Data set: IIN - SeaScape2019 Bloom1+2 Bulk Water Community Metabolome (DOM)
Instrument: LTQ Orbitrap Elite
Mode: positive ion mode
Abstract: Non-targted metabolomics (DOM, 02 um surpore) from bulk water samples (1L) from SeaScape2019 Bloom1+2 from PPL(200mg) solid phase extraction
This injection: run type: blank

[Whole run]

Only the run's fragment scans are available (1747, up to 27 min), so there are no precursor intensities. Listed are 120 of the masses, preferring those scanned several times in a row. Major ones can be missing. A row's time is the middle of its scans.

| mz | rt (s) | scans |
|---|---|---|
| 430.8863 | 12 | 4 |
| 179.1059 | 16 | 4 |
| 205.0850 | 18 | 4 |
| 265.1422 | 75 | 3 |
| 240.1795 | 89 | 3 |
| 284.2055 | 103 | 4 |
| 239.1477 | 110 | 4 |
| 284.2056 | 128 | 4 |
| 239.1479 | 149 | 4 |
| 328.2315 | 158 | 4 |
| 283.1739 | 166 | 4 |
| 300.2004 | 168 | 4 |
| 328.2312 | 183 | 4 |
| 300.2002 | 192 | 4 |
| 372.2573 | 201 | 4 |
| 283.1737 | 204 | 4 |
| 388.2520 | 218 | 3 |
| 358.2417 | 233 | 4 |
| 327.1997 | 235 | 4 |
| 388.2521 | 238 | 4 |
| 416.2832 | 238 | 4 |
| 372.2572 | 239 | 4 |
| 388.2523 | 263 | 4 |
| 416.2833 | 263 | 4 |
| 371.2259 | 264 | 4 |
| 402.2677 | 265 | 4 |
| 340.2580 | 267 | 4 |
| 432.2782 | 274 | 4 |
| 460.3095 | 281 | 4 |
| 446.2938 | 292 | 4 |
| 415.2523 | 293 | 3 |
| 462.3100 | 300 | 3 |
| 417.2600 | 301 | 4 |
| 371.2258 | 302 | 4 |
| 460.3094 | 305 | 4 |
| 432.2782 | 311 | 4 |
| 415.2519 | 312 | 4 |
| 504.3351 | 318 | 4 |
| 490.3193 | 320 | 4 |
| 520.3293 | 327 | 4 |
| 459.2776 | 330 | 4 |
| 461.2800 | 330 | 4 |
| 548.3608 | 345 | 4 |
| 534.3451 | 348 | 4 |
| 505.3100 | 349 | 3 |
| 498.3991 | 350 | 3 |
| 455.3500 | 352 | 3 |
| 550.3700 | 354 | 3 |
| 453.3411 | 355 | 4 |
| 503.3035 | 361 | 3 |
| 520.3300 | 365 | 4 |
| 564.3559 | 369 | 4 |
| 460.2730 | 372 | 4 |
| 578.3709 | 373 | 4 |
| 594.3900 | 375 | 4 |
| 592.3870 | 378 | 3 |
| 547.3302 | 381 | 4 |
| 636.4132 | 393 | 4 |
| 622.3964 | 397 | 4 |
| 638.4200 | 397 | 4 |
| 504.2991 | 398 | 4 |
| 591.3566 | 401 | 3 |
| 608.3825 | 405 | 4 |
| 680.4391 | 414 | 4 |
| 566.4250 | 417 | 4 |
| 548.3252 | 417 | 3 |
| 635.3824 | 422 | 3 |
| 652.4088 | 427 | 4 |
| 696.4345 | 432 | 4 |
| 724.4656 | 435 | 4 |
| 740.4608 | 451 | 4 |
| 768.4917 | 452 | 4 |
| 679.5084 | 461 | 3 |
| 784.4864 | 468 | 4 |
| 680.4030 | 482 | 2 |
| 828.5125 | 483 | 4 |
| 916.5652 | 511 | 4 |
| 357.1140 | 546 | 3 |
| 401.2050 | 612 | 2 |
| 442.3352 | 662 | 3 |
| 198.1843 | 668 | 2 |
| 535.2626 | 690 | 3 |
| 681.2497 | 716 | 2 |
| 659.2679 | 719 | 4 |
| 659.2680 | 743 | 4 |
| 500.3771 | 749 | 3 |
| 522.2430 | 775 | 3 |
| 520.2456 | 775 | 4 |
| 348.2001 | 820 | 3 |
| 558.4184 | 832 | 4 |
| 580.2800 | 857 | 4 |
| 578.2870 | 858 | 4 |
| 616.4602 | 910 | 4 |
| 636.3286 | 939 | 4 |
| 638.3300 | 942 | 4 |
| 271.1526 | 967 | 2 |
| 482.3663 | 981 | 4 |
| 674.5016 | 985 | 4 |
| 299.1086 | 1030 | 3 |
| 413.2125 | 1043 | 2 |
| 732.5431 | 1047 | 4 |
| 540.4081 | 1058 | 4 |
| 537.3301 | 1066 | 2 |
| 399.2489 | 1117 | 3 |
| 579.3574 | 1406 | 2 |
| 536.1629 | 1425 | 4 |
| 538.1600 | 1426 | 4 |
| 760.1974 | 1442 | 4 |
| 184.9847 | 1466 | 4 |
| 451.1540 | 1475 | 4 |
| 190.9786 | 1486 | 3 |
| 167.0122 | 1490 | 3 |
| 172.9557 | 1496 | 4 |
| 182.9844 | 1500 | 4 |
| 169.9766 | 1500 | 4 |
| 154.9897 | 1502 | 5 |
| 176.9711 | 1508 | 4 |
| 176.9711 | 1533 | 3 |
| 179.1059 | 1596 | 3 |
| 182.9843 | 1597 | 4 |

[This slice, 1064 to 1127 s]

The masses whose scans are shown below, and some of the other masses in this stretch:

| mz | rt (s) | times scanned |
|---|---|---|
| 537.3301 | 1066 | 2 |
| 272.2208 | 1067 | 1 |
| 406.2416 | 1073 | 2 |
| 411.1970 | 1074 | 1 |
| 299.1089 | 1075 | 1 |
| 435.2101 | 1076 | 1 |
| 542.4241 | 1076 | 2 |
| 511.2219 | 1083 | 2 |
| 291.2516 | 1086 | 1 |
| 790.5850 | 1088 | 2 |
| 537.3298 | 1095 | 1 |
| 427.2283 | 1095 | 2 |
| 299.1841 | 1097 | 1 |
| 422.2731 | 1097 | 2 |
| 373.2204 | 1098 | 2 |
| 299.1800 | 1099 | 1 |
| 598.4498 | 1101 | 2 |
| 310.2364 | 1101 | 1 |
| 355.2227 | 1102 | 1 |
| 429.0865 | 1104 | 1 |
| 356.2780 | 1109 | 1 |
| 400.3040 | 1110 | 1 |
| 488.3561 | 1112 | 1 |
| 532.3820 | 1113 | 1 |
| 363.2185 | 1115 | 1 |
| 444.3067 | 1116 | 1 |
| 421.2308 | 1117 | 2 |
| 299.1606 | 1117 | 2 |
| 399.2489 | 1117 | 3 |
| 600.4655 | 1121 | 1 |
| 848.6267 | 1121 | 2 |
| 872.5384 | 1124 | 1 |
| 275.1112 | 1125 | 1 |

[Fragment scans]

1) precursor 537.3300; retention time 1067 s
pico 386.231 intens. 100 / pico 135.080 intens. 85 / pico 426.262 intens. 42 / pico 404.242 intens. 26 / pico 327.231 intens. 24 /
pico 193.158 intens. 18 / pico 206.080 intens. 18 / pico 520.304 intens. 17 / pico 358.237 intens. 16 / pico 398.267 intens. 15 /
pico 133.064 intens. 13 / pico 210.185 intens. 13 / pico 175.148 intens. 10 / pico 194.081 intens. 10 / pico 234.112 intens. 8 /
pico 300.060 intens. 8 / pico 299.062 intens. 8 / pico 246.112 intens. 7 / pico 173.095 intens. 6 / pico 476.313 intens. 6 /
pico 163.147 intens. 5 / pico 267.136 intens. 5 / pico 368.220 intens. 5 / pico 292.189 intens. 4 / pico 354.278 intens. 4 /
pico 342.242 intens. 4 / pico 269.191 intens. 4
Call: Likely formula C32H41NO5 ([M+NH4]+, ion C32H45N2O5+).
Peak formulas, by exact mass:
133.064 C9H9O+
135.080 C9H11O+
163.147 C12H19+
173.095 C12H13O+
175.148 C13H19+
193.158 C13H21O+
194.081 C10H12NO3+
206.080 C11H12NO3+
210.185 C13H24NO+
234.112 C13H16NO3+
246.112 C14H16NO3+
292.189 C17H26NO3+
327.231 C22H31O2+
342.242 C22H32NO2+ (loss of C10H13NO3)
354.278 C24H36NO+ (loss of C8H9NO4)
358.237 C22H32NO3+ (loss of C10H13NO2)
368.220 C23H30NO3+ (loss of C9H15NO2)
386.231 C23H32NO4+ (loss of C9H13NO)
398.267 C25H36NO3+ (loss of C7H9NO2)
404.242 C23H34NO5+ (loss of C9H11N)
426.262 C26H36NO4+ (loss of C6H9NO)
476.313 C31H42NO3+ (loss of CH3NO2)
520.304 C32H42NO5+ (loss of NH3)

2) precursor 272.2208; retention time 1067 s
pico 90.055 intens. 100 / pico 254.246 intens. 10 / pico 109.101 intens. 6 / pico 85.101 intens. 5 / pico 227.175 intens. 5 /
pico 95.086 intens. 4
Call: Best ion formula, uncertain: C15H30NO3+. The call may need more than this one scan.
Peak formulas, by exact mass:
85.101 C6H13+ (loss of C9H17NO3)
95.086 C7H11+ (loss of C8H19NO3)
109.101 C8H13+ (loss of C7H17NO3)

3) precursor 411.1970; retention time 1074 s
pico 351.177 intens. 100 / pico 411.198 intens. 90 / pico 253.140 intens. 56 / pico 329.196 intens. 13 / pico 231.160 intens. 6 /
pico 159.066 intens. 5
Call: Likely formula C19H32O8 ([M+Na]+, ion C19H32NaO8+). Another ion of the same compound would help confirm this.
Peak formulas, by exact mass:
253.140 C12H22NaO4+ (loss of C7H10O4)
329.196 C17H29O6+ (loss of C2H3NaO2)
351.177 C17H28NaO6+ (loss of C2H4O2)
411.198 C19H32NaO8+ (precursor)

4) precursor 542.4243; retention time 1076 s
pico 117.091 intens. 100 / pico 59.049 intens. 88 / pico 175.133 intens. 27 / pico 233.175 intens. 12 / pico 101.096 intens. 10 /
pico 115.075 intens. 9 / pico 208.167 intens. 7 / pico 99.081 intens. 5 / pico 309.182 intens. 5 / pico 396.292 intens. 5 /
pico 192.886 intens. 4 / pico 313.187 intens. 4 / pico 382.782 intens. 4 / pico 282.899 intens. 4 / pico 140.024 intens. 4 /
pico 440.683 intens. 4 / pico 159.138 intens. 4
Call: Likely formula C27H56O9 ([M+NH4]+, ion C27H60NO9+).
Structure candidates for C27H56O9 [M+NH4]+, most likely first:
CCCOC(C)COC(C)COC(C)COC(C)COC(C)COC(C)COC(C)COC(C)CO (21%)
CC(O)COC(C)COC(C)COC(C)COC(C)COC(C)COC(C)COC(C)COC(C)C (in silico) (15%)
something else (64%)
Peak formulas, by exact mass:
59.049 C3H7O+
99.081 C6H11O+
101.096 C6H13O+
115.075 C6H11O2+
117.091 C6H13O2+
159.138 C9H19O2+
175.133 C9H19O3+

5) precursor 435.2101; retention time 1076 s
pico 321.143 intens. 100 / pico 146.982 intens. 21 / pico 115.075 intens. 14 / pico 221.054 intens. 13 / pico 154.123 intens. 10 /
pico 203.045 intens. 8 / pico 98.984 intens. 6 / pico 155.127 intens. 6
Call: Likely formula C18H37O8P ([M+Na]+, ion C18H37NaO8P+).
Structure candidates for C18H37O8P [M+Na]+, most likely first:
bis(2-butoxyethyl) 2-(4-oxobutoxy)ethyl phosphate, CCCCOCCOP(=O)(OCCOCCCC)OCCOCCCC=O (11%)
CCCCOCCOP(=O)(OCCOCCCC)OCCOC(=O)CCC (in silico) (8%)
CCCCOCCOP(=O)(OCCOCCCC)OCCOC(=O)C(C)C (in silico) (3%)
something else (78%)
Peak formulas, by exact mass:
115.075 C6H11O2+
146.982 C2H5NaO4P+
221.054 C6H15NaO5P+
321.143 C12H27NaO6P+ (loss of C6H10O2)

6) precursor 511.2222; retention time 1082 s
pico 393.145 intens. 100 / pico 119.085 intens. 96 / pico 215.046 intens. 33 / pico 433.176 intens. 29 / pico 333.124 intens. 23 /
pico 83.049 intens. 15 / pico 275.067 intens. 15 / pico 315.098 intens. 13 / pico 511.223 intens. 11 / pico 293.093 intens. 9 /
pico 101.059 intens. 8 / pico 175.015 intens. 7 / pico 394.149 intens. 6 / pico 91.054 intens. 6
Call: Best ion formula, uncertain: C29H36O6P+.
Structure candidates for C29H35O6P [M+H]+, most likely first:
CC(C)(c1ccccc1)c1ccc(OP2(=O)OCC(CO)(CO)CO2)c(C(C)(C)c2ccccc2)c1 (in silico) (10%)
something else (90%)
Peak formulas, by exact mass:
83.049 C5H7O+
91.054 C7H7+
101.059 C5H9O2+
119.085 C9H11+
175.015 C6H8O4P+
215.046 C9H12O4P+
275.067 C11H16O6P+
293.093 C15H18O4P+
315.098 C14H20O6P+ (loss of C15H16)
333.124 C18H22O4P+ (loss of C11H14O2)
393.145 C20H26O6P+ (loss of C9H10)
433.176 C23H30O6P+ (loss of C6H6)
511.223 C29H36O6P+ (precursor)

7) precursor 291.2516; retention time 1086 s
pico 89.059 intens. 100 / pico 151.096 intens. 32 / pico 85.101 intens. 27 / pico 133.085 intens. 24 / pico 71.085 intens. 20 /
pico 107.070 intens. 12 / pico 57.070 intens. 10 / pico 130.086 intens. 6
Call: Likely formula C16H34O4 ([M+H]+, ion C16H35O4+).
Peak formulas, by exact mass:
57.070 C4H9+
71.085 C5H11+
85.101 C6H13+
107.070 C4H11O3+ (loss of C12H24O)
151.096 C6H15O4+ (loss of C10H20)

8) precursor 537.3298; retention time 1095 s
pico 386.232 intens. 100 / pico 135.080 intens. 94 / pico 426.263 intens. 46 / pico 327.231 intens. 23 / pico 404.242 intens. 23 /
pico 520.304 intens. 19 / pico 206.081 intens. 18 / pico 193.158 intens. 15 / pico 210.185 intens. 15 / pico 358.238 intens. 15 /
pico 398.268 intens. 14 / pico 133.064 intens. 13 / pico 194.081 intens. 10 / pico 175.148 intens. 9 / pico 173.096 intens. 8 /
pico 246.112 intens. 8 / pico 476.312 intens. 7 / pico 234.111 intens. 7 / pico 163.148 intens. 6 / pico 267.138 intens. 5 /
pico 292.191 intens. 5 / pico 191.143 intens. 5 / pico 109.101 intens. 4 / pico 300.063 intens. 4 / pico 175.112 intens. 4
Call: Likely formula C32H41NO5 ([M+NH4]+, ion C32H45N2O5+).
Peak formulas, by exact mass:
109.101 C8H13+
133.064 C9H9O+
135.080 C9H11O+
163.148 C12H19+
173.096 C12H13O+
175.112 C12H15O+
175.148 C13H19+
191.143 C13H19O+
193.158 C13H21O+
194.081 C10H12NO3+
206.081 C11H12NO3+
210.185 C13H24NO+
234.111 C13H16NO3+
246.112 C14H16NO3+
267.138 C18H19O2+
292.191 C17H26NO3+
327.231 C22H31O2+
358.238 C22H32NO3+ (loss of C10H13NO2)
386.232 C23H32NO4+ (loss of C9H13NO)
398.268 C25H36NO3+ (loss of C7H9NO2)
404.242 C23H34NO5+ (loss of C9H11N)
426.263 C26H36NO4+ (loss of C6H9NO)
520.304 C32H42NO5+ (loss of NH3)

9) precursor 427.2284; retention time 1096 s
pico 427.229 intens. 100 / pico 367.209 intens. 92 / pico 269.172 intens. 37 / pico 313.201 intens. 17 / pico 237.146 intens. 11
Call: Likely formula C20H36O8 ([M+Na]+, ion C20H36NaO8+).
Peak formulas, by exact mass:
237.146 C12H22NaO3+ (loss of C8H14O5)
269.172 C13H26NaO4+ (loss of C7H10O4)
313.201 C17H29O5+ (loss of C3H7NaO3)
367.209 C18H32NaO6+ (loss of C2H4O2)
427.229 C20H36NaO8+ (precursor)

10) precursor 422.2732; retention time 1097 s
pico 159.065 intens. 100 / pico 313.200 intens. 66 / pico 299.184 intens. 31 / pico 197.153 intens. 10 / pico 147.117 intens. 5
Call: Comes out with scan 9, and together they fit one molecule, C20H36O8, as [M+Na]+ there and [M+NH4]+ here. The ion is then C20H40NO8+.
Peak formulas, by exact mass:
147.117 C11H15+
159.065 C7H11O4+
197.153 C12H21O2+
313.200 C17H29O5+

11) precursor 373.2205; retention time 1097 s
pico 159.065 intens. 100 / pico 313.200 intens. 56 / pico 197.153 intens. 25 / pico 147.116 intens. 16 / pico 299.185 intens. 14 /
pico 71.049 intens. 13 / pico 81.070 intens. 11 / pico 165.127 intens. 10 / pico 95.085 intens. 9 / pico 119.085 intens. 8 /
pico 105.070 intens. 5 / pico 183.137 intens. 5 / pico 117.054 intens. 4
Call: Likely formula C19H32O7 ([M+H]+, ion C19H33O7+).
Peak formulas, by exact mass:
71.049 C4H7O+
81.070 C6H9+
95.085 C7H11+
105.070 C8H9+
117.054 C5H9O3+
119.085 C9H11+
147.116 C11H15+
159.065 C7H11O4+
165.127 C11H17O+
183.137 C11H19O2+ (loss of C8H14O5)
197.153 C12H21O2+ (loss of C7H12O5)
299.185 C16H27O5+ (loss of C3H6O2)
313.200 C17H29O5+ (loss of C2H4O2)

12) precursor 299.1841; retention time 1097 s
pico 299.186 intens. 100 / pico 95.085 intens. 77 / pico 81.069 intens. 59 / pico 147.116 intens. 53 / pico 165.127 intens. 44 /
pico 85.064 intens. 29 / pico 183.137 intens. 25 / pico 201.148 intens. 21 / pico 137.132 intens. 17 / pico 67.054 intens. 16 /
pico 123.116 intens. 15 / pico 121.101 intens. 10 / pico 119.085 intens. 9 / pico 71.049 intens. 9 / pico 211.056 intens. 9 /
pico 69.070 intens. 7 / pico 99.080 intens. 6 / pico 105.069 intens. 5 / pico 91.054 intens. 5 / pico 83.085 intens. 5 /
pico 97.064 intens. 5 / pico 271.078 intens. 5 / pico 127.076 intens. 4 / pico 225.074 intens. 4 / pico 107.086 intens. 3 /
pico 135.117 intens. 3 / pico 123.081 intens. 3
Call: The ion is C16H27O5+.
Peak formulas, by exact mass:
67.054 C5H7+
69.070 C5H9+
71.049 C4H7O+
81.069 C6H9+
83.085 C6H11+
85.064 C5H9O+
91.054 C7H7+
95.085 C7H11+
97.064 C6H9O+
99.080 C6H11O+
105.069 C8H9+ (loss of C8H18O5)
107.086 C8H11+ (loss of C8H16O5)
119.085 C9H11+ (loss of C7H16O5)
121.101 C9H13+ (loss of C7H14O5)
123.081 C8H11O+ (loss of C8H16O4)
123.116 C9H15+ (loss of C7H12O5)
127.076 C7H11O2+ (loss of C9H16O3)
135.117 C10H15+ (loss of C6H12O5)
137.132 C10H17+ (loss of C6H10O5)
147.116 C11H15+ (loss of C5H12O5)
165.127 C11H17O+ (loss of C5H10O4)
183.137 C11H19O2+ (loss of C5H8O3)
201.148 C11H21O3+ (loss of C5H6O2)
299.186 C16H27O5+ (precursor)

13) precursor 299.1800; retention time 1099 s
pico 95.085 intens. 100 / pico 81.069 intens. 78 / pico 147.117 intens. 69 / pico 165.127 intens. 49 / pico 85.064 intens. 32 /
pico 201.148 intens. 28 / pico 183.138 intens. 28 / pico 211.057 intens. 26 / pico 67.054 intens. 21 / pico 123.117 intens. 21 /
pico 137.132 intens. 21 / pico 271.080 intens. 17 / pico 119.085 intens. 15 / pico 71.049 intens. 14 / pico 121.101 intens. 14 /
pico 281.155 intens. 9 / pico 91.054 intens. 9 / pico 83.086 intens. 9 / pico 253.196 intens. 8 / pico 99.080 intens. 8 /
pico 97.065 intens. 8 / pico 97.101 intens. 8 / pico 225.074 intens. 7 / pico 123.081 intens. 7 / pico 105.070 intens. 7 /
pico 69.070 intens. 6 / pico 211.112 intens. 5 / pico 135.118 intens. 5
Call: By mass alone: 165.127 C11H17O+, 147.117 C11H15+, 137.132 C10H17+, 123.117 C9H15+, 121.101 C9H13+, 119.085 C9H11+, 105.070 C8H9+, 99.080 C6H11O+, 97.101 C7H13+, 97.065 C6H9O+, 95.085 C7H11+, 91.054 C7H7+, 85.064 C5H9O+, 83.086 C6H11+, 81.069 C6H9+, 71.049 C4H7O+, 69.070 C5H9+, 67.054 C5H7+.

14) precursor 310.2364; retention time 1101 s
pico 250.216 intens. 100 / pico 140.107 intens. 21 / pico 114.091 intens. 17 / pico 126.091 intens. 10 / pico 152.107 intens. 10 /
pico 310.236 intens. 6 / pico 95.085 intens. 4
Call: The ion is C18H32NO3+.
Peak formulas, by exact mass:
95.085 C7H11+
114.091 C6H12NO+ (loss of C12H20O2)
126.091 C7H12NO+ (loss of C11H20O2)
140.107 C8H14NO+ (loss of C10H18O2)
152.107 C9H14NO+ (loss of C9H18O2)
250.216 C16H28NO+ (loss of C2H4O2)
310.236 C18H32NO3+ (precursor)

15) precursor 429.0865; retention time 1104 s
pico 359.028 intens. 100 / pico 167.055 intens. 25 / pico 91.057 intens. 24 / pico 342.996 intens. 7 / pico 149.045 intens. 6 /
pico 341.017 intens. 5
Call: Reads as siloxane background ion.

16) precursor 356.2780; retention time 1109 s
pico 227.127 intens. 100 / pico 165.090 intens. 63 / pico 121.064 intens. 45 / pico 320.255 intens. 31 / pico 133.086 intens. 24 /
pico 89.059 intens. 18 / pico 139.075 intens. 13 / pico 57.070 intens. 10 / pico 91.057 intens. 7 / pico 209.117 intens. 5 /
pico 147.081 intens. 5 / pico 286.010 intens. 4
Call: [M+NH4]+ of C20H34O4; best candidate, uncertain: CC(C)(C)CC(C)(C)c1ccc(OCCOCCOCCO)cc1.
Structure candidates for C20H34O4 [M+NH4]+, most likely first:
CC(C)(C)CC(C)(C)c1ccc(OCCOCCOCCO)cc1 (62%)
CCCCCC(C)(C)c1ccc(OCCOCCOCCO)cc1 (6%)
something else (32%)
Peak formulas, by exact mass:
57.070 C4H9+
121.064 C8H9O+
139.075 C8H11O2+
147.081 C10H11O+
165.090 C10H13O2+
227.127 C12H19O4+ (loss of C8H19N)

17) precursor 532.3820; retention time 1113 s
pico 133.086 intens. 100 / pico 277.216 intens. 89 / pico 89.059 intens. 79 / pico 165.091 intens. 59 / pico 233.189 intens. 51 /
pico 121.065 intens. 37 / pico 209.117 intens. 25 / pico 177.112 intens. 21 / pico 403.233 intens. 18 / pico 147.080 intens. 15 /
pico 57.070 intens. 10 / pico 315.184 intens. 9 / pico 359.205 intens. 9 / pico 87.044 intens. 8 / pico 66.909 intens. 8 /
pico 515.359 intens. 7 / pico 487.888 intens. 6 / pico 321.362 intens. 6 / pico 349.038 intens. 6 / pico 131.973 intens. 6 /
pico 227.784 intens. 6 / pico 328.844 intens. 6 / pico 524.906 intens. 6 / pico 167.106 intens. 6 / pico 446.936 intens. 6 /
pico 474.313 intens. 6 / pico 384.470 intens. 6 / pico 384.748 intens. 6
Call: [M+NH4]+ of C28H50O8, probably CC(C)(C)CC(C)(C)c1ccc(OCCOCCOCCOCCOCCOCCOCCO)cc1. Class: Benzene and substituted derivatives.
Structure candidates for C28H50O8 [M+NH4]+, most likely first:
CC(C)(C)CC(C)(C)c1ccc(OCCOCCOCCOCCOCCOCCOCCO)cc1 (76%)
something else (24%)
Peak formulas, by exact mass:
57.070 C4H9+
87.044 C4H7O2+
121.065 C8H9O+
147.080 C10H11O+
165.091 C10H13O2+
167.106 C10H15O2+
209.117 C12H17O3+
233.189 C16H25O+
277.216 C18H29O2+
359.205 C18H31O7+ (loss of C10H23NO)
403.233 C20H35O8+ (loss of C8H19N)

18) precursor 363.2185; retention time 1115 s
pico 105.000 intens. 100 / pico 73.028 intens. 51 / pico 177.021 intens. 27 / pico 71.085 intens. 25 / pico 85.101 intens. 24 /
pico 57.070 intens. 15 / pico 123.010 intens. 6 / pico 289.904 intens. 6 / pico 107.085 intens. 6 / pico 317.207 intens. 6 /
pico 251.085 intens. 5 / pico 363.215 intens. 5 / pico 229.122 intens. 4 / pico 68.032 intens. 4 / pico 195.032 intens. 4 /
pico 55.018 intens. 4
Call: Best ion formula, uncertain: C18H35O5S+.
Structure candidates for C18H34O5S [M+H]+, most likely first:
CCCCCCCCCCCCOC(=O)CCS(=O)CCC(=O)O (in silico) (17%)
something else (83%)
Peak formulas, by exact mass:
55.018 C3H3O+
57.070 C4H9+
71.085 C5H11+
73.028 C3H5O2+
85.101 C6H13+
105.000 C3H5O2S+
107.085 C8H11+
123.010 C3H7O3S+
177.021 C6H9O4S+ (loss of C12H26O)
195.032 C6H11O5S+ (loss of C12H24)
363.215 C18H35O5S+ (precursor)

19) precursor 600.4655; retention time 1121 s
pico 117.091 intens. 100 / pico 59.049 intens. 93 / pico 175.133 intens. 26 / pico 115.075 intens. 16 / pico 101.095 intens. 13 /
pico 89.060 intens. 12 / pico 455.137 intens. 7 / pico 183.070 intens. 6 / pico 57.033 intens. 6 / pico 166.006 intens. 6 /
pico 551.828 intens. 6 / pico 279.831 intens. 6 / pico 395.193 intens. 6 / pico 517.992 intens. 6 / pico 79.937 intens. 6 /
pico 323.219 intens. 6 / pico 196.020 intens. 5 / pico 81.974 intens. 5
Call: Likely formula C30H62O10 ([M+NH4]+, ion C30H66NO10+).
Peak formulas, by exact mass:
57.033 C3H5O+
59.049 C3H7O+
89.060 C4H9O2+
101.095 C6H13O+
115.075 C6H11O2+
117.091 C6H13O2+
175.133 C9H19O3+

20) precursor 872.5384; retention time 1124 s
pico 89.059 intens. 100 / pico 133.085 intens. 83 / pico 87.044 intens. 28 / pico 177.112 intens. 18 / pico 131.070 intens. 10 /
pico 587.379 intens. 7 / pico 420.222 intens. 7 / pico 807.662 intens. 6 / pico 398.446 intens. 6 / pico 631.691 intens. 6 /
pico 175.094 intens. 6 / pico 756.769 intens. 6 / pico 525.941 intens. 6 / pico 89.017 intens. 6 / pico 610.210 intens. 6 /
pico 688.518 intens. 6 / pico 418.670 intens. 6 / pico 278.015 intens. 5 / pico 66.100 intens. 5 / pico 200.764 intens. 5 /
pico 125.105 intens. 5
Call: [M+NH4]+ of C38H78O20; a weak lead is OCCOCCOCCOCCOCCOCCOCCOCCOCCOCCOCCOCCOCCOCCOCCOCCOCCOCCOCCO or something close to it.
Structure candidates for C38H78O20 [M+NH4]+, most likely first:
OCCOCCOCCOCCOCCOCCOCCOCCOCCOCCOCCOCCOCCOCCOCCOCCOCCOCCOCCO (41%)
something else (59%)
Peak formulas, by exact mass:
87.044 C4H7O2+
89.059 C4H9O2+
131.070 C6H11O3+
133.085 C6H13O3+
177.112 C8H17O4+
420.222 C19H34NO9+

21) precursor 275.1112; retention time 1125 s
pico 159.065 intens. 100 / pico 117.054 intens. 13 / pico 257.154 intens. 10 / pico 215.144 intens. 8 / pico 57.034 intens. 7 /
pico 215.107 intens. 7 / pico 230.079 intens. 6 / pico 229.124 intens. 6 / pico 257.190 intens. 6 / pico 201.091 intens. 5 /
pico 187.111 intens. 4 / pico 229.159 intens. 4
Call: Best ion formula, uncertain: C12H19O7+.
Structure candidates for C12H18O7 [M+H]+, most likely first:
2,3-diacetyloxypropyl 4-oxopentanoate, CC(=O)CCC(=O)OCC(COC(C)=O)OC(C)=O (9%)
CC(=O)CCC(=O)OC(COC(C)=O)COC(C)=O (in silico) (8%)
something else (83%)
Peak formulas, by exact mass:
57.034 C3H5O+
117.054 C5H9O3+ (loss of C7H10O4)
159.065 C7H11O4+ (loss of C5H8O3)

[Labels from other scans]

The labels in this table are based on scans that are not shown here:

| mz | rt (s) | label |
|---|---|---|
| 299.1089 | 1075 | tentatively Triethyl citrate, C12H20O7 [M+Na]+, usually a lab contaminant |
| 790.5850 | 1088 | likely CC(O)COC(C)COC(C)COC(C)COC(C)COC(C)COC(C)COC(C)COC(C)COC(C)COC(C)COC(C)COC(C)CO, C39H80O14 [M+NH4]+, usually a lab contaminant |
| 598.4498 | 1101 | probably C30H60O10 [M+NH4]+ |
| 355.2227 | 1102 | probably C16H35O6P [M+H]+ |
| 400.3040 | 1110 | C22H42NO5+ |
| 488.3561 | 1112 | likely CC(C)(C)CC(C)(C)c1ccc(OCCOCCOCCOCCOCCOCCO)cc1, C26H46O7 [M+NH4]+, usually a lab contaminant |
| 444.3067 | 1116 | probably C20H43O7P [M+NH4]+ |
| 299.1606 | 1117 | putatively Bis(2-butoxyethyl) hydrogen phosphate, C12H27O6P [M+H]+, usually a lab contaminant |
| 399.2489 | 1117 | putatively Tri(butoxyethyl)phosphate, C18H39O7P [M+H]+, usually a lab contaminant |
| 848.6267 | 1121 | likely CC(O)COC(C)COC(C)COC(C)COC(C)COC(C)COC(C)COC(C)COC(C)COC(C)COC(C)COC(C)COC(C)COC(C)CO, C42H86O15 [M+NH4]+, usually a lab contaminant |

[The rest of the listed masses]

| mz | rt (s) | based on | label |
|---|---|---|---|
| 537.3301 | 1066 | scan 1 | probably C32H41NO5 [M+NH4]+ |
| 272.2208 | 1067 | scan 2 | tentatively C15H30NO3+ |
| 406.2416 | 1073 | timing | probably [M+NH4]+ of the molecule that gives 411.1970 (C19H32O8) |
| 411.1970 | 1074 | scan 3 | probably C19H32O8 [M+Na]+ |
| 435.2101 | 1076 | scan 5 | probably C18H37O8P [M+Na]+ |
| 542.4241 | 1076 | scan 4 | probably C27H56O9 [M+NH4]+ |
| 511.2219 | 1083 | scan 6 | tentatively C29H36O6P+ |
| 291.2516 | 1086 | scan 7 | probably C16H34O4 [M+H]+ |
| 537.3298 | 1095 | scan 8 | probably C32H41NO5 [M+NH4]+ |
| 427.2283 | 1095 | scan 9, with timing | probably [M+Na]+ of the molecule that gives 422.2731 (C20H36O8) |
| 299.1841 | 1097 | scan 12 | C16H27O5+ |
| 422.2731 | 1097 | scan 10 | probably C20H36O8 [M+NH4]+ |
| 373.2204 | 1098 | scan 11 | probably C19H32O7 [M+H]+ |
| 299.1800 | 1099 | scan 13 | no label |
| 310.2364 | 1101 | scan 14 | C18H32NO3+ |
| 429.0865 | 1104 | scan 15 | probably a siloxane background ion |
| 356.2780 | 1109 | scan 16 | tentatively CC(C)(C)CC(C)(C)c1ccc(OCCOCCOCCO)cc1, C20H34O4 [M+NH4]+, usually a lab contaminant |
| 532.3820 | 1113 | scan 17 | likely CC(C)(C)CC(C)(C)c1ccc(OCCOCCOCCOCCOCCOCCOCCO)cc1, C28H50O8 [M+NH4]+, usually a lab contaminant |
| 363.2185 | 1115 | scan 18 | tentatively C18H35O5S+ |
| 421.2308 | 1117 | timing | probably [M+Na]+ of the molecule that gives 399.2489 (putatively Tri(butoxyethyl)phosphate), usually a lab contaminant |
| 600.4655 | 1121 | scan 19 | probably C30H62O10 [M+NH4]+, in a PEG-type series, so probably a contaminant |
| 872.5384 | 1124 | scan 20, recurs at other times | tentatively OCCOCCOCCOCCOCCOCCOCCOCCOCCOCCOCCOCCOCCOCCOCCOCCOCCOCCOCCO or an isomer, C38H78O20 [M+NH4]+, usually a lab contaminant (perhaps background, or a peak's tail) |
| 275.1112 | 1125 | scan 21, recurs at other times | tentatively C12H19O7+ (perhaps background, or a peak's tail) |

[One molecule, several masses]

- At 1074 s, 2 masses probably come from one molecule, C19H32O8: 411.1970 [M+Na]+ and 406.2416 [M+NH4]+.
- At 1097 s, 2 masses probably come from one molecule, C20H36O8: 422.2731 [M+NH4]+ and 427.2283 [M+Na]+.
- At 1117 s, 2 masses probably come from one molecule, putatively Tri(butoxyethyl)phosphate (C18H39O7P), usually a lab contaminant: 399.2489 [M+H]+ and 421.2308 [M+Na]+.